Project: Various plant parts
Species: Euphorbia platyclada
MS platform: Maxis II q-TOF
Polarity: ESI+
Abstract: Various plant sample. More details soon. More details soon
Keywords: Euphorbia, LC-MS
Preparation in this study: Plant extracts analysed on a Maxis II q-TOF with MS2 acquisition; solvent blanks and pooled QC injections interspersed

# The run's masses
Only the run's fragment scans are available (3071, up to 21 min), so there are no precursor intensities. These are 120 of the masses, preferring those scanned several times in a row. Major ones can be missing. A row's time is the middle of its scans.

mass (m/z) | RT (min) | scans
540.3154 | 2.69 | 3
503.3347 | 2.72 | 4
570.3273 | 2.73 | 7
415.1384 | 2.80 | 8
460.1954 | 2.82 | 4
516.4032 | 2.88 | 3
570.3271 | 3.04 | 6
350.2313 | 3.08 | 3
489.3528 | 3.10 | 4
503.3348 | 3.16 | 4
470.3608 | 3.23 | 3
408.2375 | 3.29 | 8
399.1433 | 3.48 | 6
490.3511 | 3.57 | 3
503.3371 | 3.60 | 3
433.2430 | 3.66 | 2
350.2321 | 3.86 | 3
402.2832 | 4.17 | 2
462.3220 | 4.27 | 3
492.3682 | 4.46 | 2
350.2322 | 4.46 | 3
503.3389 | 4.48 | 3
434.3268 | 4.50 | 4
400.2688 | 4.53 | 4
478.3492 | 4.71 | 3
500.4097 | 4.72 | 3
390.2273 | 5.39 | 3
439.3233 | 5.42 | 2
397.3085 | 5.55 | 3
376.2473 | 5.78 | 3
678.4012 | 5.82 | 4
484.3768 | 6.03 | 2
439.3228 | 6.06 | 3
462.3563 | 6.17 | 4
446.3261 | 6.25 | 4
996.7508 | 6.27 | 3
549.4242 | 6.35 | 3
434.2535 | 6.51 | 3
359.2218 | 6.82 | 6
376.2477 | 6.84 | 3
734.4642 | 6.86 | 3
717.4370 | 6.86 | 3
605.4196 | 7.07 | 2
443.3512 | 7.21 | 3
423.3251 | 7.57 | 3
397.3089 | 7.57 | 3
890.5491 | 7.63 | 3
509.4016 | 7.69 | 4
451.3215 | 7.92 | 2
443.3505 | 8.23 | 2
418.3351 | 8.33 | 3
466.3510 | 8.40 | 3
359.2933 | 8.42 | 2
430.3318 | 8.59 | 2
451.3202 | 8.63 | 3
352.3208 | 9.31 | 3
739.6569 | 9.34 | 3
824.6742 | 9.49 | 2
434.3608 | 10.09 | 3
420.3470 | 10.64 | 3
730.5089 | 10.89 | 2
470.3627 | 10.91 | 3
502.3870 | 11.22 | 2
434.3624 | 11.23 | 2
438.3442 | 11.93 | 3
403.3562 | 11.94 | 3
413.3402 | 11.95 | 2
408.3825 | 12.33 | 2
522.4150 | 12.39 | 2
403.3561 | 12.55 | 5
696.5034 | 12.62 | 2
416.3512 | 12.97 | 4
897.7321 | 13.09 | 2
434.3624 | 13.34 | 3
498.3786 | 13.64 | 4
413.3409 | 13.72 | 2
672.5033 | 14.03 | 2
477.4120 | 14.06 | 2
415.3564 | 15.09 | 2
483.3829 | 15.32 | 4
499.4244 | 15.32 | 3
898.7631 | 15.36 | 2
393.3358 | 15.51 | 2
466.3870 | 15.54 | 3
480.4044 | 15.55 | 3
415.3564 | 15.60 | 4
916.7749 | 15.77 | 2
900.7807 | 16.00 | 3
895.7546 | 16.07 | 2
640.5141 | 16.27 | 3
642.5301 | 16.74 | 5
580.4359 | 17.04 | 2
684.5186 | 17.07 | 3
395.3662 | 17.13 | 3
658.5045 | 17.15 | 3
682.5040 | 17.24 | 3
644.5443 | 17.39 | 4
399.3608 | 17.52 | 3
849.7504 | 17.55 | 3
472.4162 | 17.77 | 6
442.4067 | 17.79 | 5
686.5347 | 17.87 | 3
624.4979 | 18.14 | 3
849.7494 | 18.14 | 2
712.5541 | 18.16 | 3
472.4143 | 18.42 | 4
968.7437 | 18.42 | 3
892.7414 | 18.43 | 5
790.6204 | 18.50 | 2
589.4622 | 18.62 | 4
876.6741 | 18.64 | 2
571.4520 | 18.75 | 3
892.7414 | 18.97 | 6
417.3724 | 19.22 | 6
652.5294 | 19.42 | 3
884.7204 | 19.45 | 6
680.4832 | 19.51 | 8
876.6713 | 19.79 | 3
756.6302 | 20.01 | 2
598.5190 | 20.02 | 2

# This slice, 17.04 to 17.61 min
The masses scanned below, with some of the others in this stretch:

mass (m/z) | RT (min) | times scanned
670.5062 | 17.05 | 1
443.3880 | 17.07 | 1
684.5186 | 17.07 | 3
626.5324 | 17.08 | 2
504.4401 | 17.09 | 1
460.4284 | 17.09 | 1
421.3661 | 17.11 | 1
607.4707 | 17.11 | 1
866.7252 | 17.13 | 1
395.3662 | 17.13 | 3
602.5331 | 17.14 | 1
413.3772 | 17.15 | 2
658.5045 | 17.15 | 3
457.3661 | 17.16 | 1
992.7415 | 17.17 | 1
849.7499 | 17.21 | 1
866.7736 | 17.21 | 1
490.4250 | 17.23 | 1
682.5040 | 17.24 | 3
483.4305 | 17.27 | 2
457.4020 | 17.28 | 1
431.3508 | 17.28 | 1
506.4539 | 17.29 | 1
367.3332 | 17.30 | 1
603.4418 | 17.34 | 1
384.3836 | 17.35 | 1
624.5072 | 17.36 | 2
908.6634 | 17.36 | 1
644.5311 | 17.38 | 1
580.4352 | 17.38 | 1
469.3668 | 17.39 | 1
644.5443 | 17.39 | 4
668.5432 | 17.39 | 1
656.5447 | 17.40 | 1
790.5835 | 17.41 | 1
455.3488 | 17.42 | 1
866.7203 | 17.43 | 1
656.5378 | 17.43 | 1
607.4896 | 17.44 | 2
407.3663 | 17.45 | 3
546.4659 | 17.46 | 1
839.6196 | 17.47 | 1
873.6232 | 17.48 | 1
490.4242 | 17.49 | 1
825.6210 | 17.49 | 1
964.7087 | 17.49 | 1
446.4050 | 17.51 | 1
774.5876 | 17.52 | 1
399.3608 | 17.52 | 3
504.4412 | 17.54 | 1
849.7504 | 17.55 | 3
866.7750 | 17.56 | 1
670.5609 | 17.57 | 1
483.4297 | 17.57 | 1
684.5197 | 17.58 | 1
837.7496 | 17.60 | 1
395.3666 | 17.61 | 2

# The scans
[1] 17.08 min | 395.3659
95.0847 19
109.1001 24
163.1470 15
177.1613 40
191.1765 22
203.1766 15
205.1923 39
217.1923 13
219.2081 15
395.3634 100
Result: Composition C29H47+; not identified further. Estimated probability 0.99.
Fragment ions: 95.0847: C7H11+; 109.1001: C8H13+; 163.1470: C12H19+; 219.2081: C16H27+; 395.3634: C29H47+ (precursor)

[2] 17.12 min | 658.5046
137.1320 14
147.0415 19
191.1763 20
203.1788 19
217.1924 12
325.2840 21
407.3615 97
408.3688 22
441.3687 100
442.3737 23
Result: Ion C40H68NO6+, likely [M+NH4]+ of C40H64O6; structure open. Estimated probability 0.93.
Fragment ions: 407.3615: C30H47+; 441.3687: C30H49O2+

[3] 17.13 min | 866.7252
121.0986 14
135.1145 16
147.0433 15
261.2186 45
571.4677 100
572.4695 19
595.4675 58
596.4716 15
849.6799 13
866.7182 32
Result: triacylglycerol; TG 52:7; C55H92O6; [M+NH4]+. Sum composition; the individual chains are not resolved.
Fragment ions: 147.0433: C9H7O2+; 261.2186: C18H29O+; 571.4677: C37H63O4+; 595.4675: C39H63O4+; 866.7182: C55H96NO6+ (precursor)

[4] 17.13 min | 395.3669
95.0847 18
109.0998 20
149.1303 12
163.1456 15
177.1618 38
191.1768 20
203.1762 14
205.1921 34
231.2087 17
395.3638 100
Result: Composition C29H47+; not identified further. Estimated probability 0.99.
Fragment ions: 95.0847: C7H11+; 109.0998: C8H13+; 231.2087: C17H27+; 395.3638: C29H47+ (precursor)

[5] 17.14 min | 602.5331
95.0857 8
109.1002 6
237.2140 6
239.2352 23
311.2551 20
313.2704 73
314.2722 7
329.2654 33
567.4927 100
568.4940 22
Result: Composition C35H72NO6+; not identified further. Estimated probability 1.00. Likely class: Glycerolipids.
Fragment ions: 95.0857: C7H11+; 109.1002: C8H13+; 239.2352: C16H31O+; 311.2551: C19H35O3+; 313.2704: C19H37O3+; 329.2654: C19H37O4+; 567.4927: C35H67O5+ (H2O + NH3 lost)

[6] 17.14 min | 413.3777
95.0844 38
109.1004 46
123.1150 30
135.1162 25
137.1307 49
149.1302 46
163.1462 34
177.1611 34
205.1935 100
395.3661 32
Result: Losses from the precursor: H2O to 395.3661. No confident formula. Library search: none.

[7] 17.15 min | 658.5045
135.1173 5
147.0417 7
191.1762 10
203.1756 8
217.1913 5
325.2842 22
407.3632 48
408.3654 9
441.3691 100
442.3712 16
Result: Ion C40H68NO6+, likely [M+NH4]+ of C40H64O6; structure open. Estimated probability 0.94.
Fragment ions: 135.1173: C10H15+; 407.3632: C30H47+; 441.3691: C30H49O2+

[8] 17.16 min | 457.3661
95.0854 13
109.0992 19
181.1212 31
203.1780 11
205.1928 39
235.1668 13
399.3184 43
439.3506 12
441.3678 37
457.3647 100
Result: Composition C30H49O3+; not identified further. Estimated probability 1.00.
Fragment ions: 95.0854: C7H11+; 109.0992: C8H13+; 181.1212: C11H17O2+; 235.1668: C15H23O2+; 457.3647: C30H49O3+ (precursor)

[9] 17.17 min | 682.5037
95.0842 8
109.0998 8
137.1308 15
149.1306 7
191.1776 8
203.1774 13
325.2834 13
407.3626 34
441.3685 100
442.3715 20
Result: Ion C42H68NO6+, likely [M+NH4]+ of C42H64O6; structure open. Estimated probability 0.81.
Fragment ions: 95.0842: C7H11+; 109.0998: C8H13+; 407.3626: C30H47+; 441.3685: C30H49O2+

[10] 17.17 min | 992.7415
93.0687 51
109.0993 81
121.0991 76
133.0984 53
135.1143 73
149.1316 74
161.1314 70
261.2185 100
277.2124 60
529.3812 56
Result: Best ion formula, uncertain: C57H102NO12+. Estimated probability 0.52.
Fragment ions: 93.0687: C7H9+; 109.0993: C8H13+; 261.2185: C18H29O+; 277.2124: C18H29O2+

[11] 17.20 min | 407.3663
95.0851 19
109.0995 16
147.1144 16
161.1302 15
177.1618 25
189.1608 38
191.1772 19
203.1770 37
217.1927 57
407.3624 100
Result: Composition C30H47+; not identified further. Estimated probability 0.96.
Fragment ions: 95.0851: C7H11+; 109.0995: C8H13+; 407.3624: C30H47+ (precursor)
Candidates for C30H50O2 [M+H-2H2O]+, with the chance of each: 13% Betulin, C=C(C)C1CCC2(CO)CCC3(C)C(CCC4C5(C)CCC(O)C(C)(C)C5CCC43C)C12; 87% not listed

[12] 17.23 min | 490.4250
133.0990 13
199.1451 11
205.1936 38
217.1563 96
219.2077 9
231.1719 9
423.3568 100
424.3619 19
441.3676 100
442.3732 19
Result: Best ion formula, uncertain: C31H56NO3+. Estimated probability 0.80.
Fragment ions: 217.1563: C15H21O+; 219.2077: C16H27+; 231.1719: C16H23O+; 423.3568: C30H47O+; 441.3676: C30H49O2+

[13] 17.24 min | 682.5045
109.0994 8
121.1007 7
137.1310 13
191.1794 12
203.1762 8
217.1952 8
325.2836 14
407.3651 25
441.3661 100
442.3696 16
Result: Ion C42H68NO6+, likely [M+NH4]+ of C42H64O6; structure open. Much of the strong signal is not assigned to this ion.

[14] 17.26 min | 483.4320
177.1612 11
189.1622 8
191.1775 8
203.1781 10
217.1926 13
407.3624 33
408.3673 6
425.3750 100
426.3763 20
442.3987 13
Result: Best ion formula, uncertain: C32H55N2O+. Estimated probability 0.55.
Fragment ions: 407.3624: C30H47+ (C2H8N2O lost); 425.3750: C30H49O+ (C2H6N2 lost); 442.3987: C30H52NO+ (C2H3N lost)

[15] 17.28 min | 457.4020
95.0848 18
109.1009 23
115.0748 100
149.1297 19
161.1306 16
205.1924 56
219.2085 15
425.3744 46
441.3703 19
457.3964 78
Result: Losses from the precursor: CH4O to 425.3744. Formula candidates: C31H53O2+, score 0.66. If C31H53O2+: assigned product ions: 441.3703 C30H49O2+, 425.3744 C30H49O+, 219.2085 C16H27+, 115.0748 C6H11O2+, 109.1009 C8H13+, 95.0848 C7H11+. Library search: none. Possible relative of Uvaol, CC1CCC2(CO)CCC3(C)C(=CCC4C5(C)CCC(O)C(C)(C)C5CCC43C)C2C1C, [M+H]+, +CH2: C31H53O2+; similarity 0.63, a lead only.

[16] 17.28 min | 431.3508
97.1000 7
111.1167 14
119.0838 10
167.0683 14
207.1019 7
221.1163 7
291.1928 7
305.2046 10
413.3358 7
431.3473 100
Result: Low-mass fragments fit 111.1167 C8H15+, 97.1000 C7H13+. Formula candidates: C23H47N2O5+, score 0.49. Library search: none.

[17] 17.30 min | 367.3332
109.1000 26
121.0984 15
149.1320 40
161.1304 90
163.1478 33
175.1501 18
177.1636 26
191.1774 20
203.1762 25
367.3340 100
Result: Formula candidates: C27H43+, score 0.23. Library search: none.

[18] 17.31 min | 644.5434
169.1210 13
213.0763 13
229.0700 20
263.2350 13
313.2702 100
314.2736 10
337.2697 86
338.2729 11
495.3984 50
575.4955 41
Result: Best ion formula, uncertain: C37H74NO7+.
Fragment ions: 169.1210: C10H17O2+; 213.0763: C10H13O5+; 229.0700: C10H13O6+; 263.2350: C18H31O+; 313.2702: C19H37O3+; 337.2697: C21H37O3+

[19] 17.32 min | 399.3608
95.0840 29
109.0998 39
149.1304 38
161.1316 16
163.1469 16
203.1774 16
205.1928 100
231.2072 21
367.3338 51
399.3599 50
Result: Composition C28H47O+; not identified further. Estimated probability 0.96.
Fragment ions: 95.0840: C7H11+; 109.0998: C8H13+; 163.1469: C12H19+; 367.3338: C27H43+ (CH4O lost); 399.3599: C28H47O+ (precursor)

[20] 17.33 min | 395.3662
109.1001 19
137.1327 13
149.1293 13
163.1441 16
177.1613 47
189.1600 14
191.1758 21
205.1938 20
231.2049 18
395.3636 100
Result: Composition C29H47+; not identified further. Estimated probability 0.99.
Fragment ions: 109.1001: C8H13+; 395.3636: C29H47+ (precursor)

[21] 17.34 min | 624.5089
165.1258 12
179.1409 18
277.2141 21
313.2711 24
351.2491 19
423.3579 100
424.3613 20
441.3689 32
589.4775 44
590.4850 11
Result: Formula candidates: C39H66N3O3+, score 0.09. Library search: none.

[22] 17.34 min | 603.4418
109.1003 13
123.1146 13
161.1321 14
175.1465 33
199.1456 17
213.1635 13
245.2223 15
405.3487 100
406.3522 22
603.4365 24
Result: Best ion formula, uncertain: C38H60NaO4+. This ion alone may not settle the call. Estimated probability 0.60.

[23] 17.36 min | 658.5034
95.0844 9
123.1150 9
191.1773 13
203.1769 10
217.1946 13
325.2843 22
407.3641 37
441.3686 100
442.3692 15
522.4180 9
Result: Ion C40H68NO6+, likely [M+NH4]+ of C40H64O6; structure open. Estimated probability 0.93.
Fragment ions: 95.0844: C7H11+; 123.1150: C9H15+; 407.3641: C30H47+; 441.3686: C30H49O2+; 522.4180: C31H56NO5+

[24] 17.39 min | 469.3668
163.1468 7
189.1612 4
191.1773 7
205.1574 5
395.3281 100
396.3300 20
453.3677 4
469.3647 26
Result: Best ion formula, uncertain: C31H49O3+. Estimated probability 0.80.
Fragment ions: 163.1468: C12H19+; 205.1574: C14H21O+; 395.3281: C28H43O+ (C3H6O2 lost); 469.3647: C31H49O3+ (precursor)
Candidates for C31H48O3 [M+H]+, with the chance of each: 13% CCOC(=O)C1C=C2C3=CCC4C5(C)CCC(O)C(C)(C)C5CCC4(C)C3(C)CCC2(C)CC1; 87% not listed

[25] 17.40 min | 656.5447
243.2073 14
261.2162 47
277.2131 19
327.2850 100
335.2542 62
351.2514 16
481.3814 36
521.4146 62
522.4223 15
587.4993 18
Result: Best ion formula, uncertain: C38H74NO7+.
Fragment ions: 277.2131: C18H29O2+; 327.2850: C20H39O3+; 335.2542: C21H35O3+; 351.2514: C21H35O4+

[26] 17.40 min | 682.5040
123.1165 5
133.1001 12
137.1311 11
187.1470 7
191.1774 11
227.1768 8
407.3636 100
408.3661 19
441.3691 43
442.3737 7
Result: Ion C42H68NO6+, likely [M+NH4]+ of C42H64O6; structure open. Estimated probability 0.79.
Fragment ions: 123.1165: C9H15+; 187.1470: C14H19+; 227.1768: C17H23+; 407.3636: C30H47+; 441.3691: C30H49O2+

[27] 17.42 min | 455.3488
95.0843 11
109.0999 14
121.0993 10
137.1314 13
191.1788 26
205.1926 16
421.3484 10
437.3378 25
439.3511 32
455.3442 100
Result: Losses from the precursor: H2O to 437.3378. Formula candidates: C25H47N2O5+, score 0.86; C28H48NaO3+, score 0.13. If right, neutral C25H46N2O5, [M+H]+. If C25H47N2O5+: assigned ions: 437.3378 C25H45N2O4+, 109.0999 C8H13+, 95.0843 C7H11+. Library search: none.

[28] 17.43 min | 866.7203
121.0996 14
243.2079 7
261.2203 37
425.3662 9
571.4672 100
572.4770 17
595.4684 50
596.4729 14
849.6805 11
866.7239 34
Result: Lipid: TG 52:7 (C55H92O6, [M+NH4]+).
Fragment ions: 243.2079: C18H27+; 261.2203: C18H29O+; 571.4672: C37H63O4+; 595.4684: C39H63O4+; 866.7239: C55H96NO6+ (precursor)

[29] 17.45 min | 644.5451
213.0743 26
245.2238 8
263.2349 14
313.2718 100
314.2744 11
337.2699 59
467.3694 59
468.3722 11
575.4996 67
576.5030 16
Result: Best ion formula, uncertain: C37H74NO7+.
Fragment ions: 213.0743: C10H13O5+; 245.2238: C18H29+; 263.2349: C18H31O+; 313.2718: C19H37O3+; 337.2699: C21H37O3+

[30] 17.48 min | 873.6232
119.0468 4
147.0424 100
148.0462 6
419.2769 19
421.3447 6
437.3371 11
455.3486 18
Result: Best ion formula, uncertain: C55H85O8+. Estimated probability 0.57.
Fragment ions: 147.0424: C9H7O2+; 421.3447: C30H45O+; 437.3371: C30H45O2+; 455.3486: C30H47O3+

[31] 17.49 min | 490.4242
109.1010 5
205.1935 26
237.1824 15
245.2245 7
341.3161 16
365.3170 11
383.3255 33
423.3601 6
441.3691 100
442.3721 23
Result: Best ion formula, uncertain: C31H56NO3+. Estimated probability 0.57.
Fragment ions: 109.1010: C8H13+; 237.1824: C15H25O2+; 245.2245: C18H29+; 341.3161: C25H41+; 423.3601: C30H47O+; 441.3691: C30H49O2+

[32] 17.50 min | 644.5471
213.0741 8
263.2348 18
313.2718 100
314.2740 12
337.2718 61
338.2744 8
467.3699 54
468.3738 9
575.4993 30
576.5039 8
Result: Best ion formula, uncertain: C37H74NO7+.
Fragment ions: 213.0741: C10H13O5+; 263.2348: C18H31O+; 313.2718: C19H37O3+; 337.2718: C21H37O3+

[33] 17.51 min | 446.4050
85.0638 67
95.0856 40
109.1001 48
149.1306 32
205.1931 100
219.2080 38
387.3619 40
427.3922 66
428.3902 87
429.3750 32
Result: Losses from the precursor: NH3 to 429.3750, H2O to 428.3902. No confident formula. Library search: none.

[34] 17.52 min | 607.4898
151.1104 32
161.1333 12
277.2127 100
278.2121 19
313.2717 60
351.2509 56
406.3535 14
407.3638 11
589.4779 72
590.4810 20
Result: Best ion formula, uncertain: C37H67O6+.
Fragment ions: 151.1104: C10H15O+; 277.2127: C18H29O2+; 313.2717: C19H37O3+; 351.2509: C21H35O4+; 589.4779: C37H65O5+ (H2O lost)

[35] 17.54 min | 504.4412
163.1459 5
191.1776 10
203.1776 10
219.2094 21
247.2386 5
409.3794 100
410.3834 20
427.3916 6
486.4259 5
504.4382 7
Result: Ion C32H58NO3+, likely [M+NH4]+ of C32H54O3; structure open. Estimated probability 0.94.
Fragment ions: 163.1459: C12H19+; 219.2094: C16H27+; 247.2386: C18H31+; 409.3794: C30H49+; 427.3916: C30H51O+ (C2H7NO2 lost); 486.4259: C32H56NO2+ (H2O lost); 504.4382: C32H58NO3+ (precursor)

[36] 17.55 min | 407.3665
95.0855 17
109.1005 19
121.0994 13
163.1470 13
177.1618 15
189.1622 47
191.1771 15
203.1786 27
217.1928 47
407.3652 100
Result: Ion C30H47+, likely [M+H-2H2O]+ of C30H50O2; structure open. A better scan would help confirm this. Estimated probability 0.71.
Fragment ions: 95.0855: C7H11+; 109.1005: C8H13+; 163.1470: C12H19+; 407.3652: C30H47+ (precursor)

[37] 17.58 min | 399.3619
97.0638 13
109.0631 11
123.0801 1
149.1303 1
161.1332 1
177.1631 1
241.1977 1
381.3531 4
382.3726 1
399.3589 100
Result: Tentatively campest-4-en-3-one, CC(C)C(C)CCC(C)C1CCC2C3CCC4=CC(=O)CCC4(C)C3CCC12C (C28H46O, [M+H]+). Estimated probability 0.58. Likely class: Steroids and steroid derivatives.
Fragment ions: 97.0638: C6H9O+; 109.0631: C7H9O+; 123.0801: C8H11O+; 381.3531: C28H45+ (H2O lost); 399.3589: C28H47O+ (precursor)
Candidates for C28H46O [M+H]+, with the chance of each: 58% campest-4-en-3-one, CC(C)C(C)CCC(C)C1CCC2C3CCC4=CC(=O)CCC4(C)C3CCC12C; 3% CCC(C)CCCC(C)C1CCC2C3CCC4=CC(=O)CCC4(C)C3CCC12C; 39% not listed

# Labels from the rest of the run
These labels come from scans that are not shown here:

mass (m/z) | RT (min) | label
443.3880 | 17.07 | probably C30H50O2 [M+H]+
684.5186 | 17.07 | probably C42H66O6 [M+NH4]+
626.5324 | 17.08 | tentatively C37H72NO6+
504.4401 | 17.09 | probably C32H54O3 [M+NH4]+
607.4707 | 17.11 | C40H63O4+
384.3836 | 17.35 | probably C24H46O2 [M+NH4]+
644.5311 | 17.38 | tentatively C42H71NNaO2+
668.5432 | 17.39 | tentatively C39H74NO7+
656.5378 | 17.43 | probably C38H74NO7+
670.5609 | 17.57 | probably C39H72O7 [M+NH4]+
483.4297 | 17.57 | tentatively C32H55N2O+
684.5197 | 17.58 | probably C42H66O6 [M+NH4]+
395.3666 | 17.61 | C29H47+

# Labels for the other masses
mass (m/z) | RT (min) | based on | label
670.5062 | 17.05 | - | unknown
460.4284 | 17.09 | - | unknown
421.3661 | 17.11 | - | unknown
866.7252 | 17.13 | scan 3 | TG 52:7, C55H92O6 [M+NH4]+
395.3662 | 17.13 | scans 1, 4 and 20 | C29H47+
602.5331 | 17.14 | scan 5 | C35H72NO6+
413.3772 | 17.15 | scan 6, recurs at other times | unknown (perhaps background, or a peak's tail)
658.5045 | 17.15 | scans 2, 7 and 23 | probably C40H64O6 [M+NH4]+
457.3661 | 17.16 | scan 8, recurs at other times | C30H49O3+ (perhaps background, or a peak's tail)
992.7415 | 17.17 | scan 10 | tentatively C57H102NO12+
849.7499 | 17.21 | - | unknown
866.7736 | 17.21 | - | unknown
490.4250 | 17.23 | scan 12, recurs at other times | tentatively C31H56NO3+ (perhaps background, or a peak's tail)
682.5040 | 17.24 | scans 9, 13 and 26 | probably C42H64O6 [M+NH4]+
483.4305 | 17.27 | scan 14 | tentatively C32H55N2O+
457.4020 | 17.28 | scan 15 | unknown
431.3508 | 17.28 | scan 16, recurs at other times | unknown (perhaps background, or a peak's tail)
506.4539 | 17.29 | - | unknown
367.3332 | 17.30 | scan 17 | unknown
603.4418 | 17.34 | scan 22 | tentatively C38H60NaO4+
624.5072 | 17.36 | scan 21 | unknown
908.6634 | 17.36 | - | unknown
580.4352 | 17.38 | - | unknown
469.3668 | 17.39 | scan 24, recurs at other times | tentatively C31H49O3+ (perhaps background, or a peak's tail)
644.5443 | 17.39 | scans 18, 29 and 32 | tentatively C37H74NO7+
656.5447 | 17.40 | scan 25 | tentatively C38H74NO7+
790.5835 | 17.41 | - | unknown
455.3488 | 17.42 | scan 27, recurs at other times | unknown (perhaps background, or a peak's tail)
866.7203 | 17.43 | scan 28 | TG 52:7, C55H92O6 [M+NH4]+
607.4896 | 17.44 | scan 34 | tentatively C37H67O6+
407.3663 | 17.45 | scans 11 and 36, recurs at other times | probably C30H50O2 [M+H-2H2O]+ (perhaps background, or a peak's tail)
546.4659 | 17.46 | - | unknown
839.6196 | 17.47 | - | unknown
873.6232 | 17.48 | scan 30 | tentatively C55H85O8+
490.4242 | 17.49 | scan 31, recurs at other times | tentatively C31H56NO3+ (perhaps background, or a peak's tail)
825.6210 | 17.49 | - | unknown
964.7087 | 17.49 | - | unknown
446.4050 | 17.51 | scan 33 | unknown
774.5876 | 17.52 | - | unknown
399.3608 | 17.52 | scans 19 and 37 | tentatively campest-4-en-3-one, C28H46O [M+H]+
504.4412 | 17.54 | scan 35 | probably C32H54O3 [M+NH4]+
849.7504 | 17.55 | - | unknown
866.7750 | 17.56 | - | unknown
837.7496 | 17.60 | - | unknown